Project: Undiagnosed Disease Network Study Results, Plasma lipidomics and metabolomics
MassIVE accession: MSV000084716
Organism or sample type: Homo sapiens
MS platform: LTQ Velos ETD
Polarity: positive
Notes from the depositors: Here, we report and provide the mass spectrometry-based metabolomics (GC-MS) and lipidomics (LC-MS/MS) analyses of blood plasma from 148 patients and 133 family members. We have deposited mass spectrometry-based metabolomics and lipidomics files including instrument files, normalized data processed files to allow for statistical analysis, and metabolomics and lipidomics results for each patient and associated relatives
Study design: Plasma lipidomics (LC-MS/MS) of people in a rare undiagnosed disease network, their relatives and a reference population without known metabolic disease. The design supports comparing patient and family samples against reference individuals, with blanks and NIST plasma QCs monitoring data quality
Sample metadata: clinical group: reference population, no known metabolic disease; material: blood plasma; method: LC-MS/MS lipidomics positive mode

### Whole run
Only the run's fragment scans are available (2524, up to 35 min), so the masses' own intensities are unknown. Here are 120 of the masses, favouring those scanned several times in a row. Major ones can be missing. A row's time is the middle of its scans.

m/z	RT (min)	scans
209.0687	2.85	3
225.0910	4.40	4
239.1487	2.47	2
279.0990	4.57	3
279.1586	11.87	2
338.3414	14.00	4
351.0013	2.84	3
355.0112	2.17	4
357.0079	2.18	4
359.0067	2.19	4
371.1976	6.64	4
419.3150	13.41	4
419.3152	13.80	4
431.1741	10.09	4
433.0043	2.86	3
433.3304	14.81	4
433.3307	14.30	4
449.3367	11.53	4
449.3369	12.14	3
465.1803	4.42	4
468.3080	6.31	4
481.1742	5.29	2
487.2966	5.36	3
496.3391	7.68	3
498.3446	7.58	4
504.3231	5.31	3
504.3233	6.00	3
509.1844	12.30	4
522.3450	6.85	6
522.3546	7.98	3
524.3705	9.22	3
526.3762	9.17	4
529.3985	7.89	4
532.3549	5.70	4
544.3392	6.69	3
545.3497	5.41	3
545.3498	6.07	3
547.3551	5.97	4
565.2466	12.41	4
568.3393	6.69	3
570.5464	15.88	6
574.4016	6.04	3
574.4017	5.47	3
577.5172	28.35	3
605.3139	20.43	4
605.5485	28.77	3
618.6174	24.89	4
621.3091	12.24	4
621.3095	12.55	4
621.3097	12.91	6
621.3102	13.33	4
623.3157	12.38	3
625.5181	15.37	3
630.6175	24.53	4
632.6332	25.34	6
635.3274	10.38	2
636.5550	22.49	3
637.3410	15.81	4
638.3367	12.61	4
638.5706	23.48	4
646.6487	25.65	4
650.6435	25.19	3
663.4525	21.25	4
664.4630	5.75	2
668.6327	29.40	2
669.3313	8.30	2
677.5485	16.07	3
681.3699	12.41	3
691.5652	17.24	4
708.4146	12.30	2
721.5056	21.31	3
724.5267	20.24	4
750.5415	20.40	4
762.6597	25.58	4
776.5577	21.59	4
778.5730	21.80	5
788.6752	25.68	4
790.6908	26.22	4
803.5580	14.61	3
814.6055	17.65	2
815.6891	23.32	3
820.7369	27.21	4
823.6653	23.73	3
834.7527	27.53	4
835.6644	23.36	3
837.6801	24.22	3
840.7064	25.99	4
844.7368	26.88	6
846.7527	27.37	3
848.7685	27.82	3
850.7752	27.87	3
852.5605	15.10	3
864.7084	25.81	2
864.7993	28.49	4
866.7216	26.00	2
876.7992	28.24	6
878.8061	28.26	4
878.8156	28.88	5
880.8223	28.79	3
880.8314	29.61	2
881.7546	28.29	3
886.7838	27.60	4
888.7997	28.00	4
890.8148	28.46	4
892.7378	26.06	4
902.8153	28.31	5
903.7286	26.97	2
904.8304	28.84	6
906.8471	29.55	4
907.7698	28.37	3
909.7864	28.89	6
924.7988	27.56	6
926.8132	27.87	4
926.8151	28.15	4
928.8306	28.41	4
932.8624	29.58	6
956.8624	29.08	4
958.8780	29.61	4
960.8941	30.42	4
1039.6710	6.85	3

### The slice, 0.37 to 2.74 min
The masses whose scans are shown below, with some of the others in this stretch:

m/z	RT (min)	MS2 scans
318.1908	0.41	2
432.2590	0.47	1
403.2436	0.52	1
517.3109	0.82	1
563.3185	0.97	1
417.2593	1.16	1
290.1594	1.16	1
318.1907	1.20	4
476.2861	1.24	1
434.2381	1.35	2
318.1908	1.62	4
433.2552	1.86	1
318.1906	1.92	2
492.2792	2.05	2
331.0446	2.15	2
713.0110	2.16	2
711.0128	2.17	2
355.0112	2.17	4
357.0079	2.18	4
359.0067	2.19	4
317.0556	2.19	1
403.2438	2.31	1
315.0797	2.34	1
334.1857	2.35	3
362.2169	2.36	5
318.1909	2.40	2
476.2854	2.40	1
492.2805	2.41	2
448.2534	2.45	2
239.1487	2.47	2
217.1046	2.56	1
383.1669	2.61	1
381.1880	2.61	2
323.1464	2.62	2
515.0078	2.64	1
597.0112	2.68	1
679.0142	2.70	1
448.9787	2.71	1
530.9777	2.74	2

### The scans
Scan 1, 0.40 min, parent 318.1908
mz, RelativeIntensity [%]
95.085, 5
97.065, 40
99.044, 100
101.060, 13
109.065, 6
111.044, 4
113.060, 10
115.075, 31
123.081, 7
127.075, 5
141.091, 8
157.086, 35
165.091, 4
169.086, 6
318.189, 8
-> C15H28NO6+; most likely C15H24O6 as [M+NH4]+. No structure assigned. Confidence 0.93.

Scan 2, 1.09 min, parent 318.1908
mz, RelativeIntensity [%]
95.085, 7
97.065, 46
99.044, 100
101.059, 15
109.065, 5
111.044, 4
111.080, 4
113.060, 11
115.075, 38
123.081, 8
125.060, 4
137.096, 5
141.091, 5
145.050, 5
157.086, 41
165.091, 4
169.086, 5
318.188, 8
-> Ion formula C15H28NO6+; adduct and structure open. Confidence 0.98.

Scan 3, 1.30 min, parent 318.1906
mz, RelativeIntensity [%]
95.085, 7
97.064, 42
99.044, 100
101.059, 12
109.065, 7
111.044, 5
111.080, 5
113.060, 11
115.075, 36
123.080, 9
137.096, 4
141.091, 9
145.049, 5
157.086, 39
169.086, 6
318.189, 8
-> Ion formula C15H28NO6+; adduct and structure open. Confidence 0.98.

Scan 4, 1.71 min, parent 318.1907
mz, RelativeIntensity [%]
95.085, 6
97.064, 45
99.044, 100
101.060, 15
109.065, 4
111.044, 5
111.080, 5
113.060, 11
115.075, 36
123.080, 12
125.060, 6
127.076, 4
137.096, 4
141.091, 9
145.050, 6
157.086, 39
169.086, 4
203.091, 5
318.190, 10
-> C15H28NO6+; most likely C15H24O6 as [M+NH4]+. No structure assigned. Confidence 0.93.

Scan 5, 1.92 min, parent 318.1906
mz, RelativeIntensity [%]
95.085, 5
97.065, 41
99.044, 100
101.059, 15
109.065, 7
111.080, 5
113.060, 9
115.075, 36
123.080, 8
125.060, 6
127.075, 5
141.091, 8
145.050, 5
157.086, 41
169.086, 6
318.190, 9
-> C15H28NO6+; most likely C15H24O6 as [M+NH4]+. No structure assigned. Confidence 0.93.

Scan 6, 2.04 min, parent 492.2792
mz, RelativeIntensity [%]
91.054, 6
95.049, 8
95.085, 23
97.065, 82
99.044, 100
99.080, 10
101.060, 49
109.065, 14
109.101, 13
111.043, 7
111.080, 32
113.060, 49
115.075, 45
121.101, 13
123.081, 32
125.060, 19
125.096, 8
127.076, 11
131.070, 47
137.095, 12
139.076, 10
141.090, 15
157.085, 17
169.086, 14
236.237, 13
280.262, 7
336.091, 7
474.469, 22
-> Ion formula C23H42NO10+; adduct and structure open. Confidence 0.95.

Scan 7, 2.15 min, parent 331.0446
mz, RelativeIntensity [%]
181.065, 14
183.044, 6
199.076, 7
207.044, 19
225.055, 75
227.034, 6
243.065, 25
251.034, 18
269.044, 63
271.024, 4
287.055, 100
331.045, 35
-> Precursor ion composition C16H11O8+; no structure assigned.

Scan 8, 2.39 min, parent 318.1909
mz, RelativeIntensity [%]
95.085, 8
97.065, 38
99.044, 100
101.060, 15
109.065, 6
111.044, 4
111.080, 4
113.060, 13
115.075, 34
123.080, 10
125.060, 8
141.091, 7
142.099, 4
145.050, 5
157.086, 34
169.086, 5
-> C15H28NO6+; most likely C15H24O6 as [M+NH4]+. No structure assigned. Confidence 0.93.

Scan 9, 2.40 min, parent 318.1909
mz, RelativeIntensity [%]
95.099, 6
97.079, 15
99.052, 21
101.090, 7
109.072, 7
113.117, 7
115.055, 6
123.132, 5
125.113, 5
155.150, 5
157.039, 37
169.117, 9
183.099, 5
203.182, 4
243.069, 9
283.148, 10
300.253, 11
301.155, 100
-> Ion formula C15H28NO6+; adduct and structure open. This scan alone may not settle the call.

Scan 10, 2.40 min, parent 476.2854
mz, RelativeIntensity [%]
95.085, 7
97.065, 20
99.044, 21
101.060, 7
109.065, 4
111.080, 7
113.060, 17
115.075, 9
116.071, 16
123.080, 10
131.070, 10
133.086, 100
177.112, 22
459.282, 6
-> Tentative composition C23H42NO9+. Confidence 0.75.

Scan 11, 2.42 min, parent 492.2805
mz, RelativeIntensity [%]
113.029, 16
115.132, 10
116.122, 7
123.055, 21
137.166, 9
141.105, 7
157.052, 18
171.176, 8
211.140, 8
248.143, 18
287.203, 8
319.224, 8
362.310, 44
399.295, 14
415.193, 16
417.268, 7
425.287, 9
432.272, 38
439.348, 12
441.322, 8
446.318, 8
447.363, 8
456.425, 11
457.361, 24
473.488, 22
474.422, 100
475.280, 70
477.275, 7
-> Ion formula C23H42NO10+; adduct and structure open. This scan alone may not settle the call.

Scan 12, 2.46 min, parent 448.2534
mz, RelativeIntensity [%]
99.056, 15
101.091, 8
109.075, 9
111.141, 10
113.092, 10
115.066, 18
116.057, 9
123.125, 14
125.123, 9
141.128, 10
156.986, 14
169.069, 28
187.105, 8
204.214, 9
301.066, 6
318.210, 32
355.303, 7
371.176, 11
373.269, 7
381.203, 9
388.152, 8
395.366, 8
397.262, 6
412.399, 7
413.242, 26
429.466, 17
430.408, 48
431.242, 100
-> Fragments with one fitting formula: 141.128 C9H17O+, 109.075 C6H9N2+.

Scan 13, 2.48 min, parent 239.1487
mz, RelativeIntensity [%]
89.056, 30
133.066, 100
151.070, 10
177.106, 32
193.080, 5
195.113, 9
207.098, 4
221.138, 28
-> Mass differences fit H2O to 221.138. Ion formula C10H23O6+; adduct and structure open. This scan alone may not settle the call. Much of the strong signal is not assigned to this ion.

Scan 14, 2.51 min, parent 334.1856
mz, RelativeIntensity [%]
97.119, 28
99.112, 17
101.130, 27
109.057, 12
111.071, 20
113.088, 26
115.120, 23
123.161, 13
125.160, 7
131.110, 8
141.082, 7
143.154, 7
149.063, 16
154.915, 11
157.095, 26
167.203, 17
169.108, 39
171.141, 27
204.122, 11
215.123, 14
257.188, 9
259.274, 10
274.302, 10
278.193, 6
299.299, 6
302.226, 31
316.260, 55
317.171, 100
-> Ion formula C15H28NO7+; adduct and structure open. This scan alone may not settle the call. Much of the strong signal is not assigned to this ion.

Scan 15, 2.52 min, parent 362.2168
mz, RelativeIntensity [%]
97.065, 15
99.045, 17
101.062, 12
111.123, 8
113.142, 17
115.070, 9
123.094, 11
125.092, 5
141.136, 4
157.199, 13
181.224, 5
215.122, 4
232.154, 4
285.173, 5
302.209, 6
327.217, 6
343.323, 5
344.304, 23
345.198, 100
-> Ion formula C17H32NO7+; adduct and structure open. This scan alone may not settle the call.

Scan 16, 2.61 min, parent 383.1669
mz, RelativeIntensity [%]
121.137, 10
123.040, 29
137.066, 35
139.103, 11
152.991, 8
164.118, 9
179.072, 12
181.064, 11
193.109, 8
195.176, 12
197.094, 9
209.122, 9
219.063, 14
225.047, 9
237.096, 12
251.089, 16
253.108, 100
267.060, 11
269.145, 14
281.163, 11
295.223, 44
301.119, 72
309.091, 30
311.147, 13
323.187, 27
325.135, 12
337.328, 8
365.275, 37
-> Tentative composition C17H28NaO8+. This scan alone may not settle the call.

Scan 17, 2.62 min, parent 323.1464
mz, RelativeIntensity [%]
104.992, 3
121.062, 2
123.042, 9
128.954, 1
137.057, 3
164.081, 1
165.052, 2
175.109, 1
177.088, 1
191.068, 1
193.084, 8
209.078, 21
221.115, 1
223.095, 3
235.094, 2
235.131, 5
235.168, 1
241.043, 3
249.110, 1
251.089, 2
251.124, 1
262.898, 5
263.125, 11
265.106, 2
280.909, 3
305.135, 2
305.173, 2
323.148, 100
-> Mass differences fit C2H4O2 to 263.125. C15H24NaO6+; most likely C15H24O6 as [M+Na]+. No structure assigned. Confidence 0.74.

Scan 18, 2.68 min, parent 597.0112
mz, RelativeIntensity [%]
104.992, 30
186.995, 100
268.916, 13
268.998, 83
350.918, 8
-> Reads as salt cluster ion (C14H21O14Na8+). Confidence 0.94.

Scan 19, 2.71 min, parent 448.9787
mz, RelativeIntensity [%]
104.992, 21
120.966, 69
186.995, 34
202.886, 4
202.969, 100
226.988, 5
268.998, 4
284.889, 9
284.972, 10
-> Reads as inorganic or metal-containing ion. Confidence 0.80.

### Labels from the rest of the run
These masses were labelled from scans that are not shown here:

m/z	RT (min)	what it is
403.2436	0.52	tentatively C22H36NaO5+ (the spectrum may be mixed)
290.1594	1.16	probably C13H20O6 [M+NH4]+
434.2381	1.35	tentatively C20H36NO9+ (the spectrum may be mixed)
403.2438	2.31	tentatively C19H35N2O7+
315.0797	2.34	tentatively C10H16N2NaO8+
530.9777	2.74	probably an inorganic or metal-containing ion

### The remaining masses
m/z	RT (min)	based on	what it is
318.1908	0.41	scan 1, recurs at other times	probably C15H24O6 [M+NH4]+ (perhaps background, or a peak's tail)
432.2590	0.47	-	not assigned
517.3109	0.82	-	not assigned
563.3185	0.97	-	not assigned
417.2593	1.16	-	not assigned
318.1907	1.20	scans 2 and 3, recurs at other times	C15H28NO6+ (perhaps background, or a peak's tail)
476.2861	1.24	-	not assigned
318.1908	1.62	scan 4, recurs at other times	probably C15H24O6 [M+NH4]+ (perhaps background, or a peak's tail)
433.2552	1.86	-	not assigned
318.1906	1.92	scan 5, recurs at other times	probably C15H24O6 [M+NH4]+ (perhaps background, or a peak's tail)
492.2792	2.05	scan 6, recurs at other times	C23H42NO10+ (perhaps background, or a peak's tail)
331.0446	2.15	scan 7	C16H11O8+
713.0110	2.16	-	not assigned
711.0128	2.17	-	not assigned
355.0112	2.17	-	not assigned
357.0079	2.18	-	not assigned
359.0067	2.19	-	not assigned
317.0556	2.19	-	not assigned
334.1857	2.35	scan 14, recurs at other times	probably C15H28NO7+ (the spectrum may be mixed) (perhaps background, or a peak's tail)
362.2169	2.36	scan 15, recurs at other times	probably C17H32NO7+ (perhaps background, or a peak's tail)
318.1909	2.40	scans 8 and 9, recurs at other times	probably C15H24O6 [M+NH4]+ (perhaps background, or a peak's tail)
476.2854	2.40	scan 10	tentatively C23H42NO9+
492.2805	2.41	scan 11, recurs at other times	probably C23H42NO10+ (perhaps background, or a peak's tail)
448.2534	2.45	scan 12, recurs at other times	not assigned (perhaps background, or a peak's tail)
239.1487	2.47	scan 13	probably C10H23O6+ (the spectrum may be mixed)
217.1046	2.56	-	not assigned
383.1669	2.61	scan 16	tentatively C17H28NaO8+
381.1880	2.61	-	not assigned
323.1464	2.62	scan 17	probably C15H24O6 [M+Na]+
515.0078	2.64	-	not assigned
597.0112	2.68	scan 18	probably a salt cluster ion
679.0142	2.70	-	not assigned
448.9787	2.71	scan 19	probably an inorganic or metal-containing ion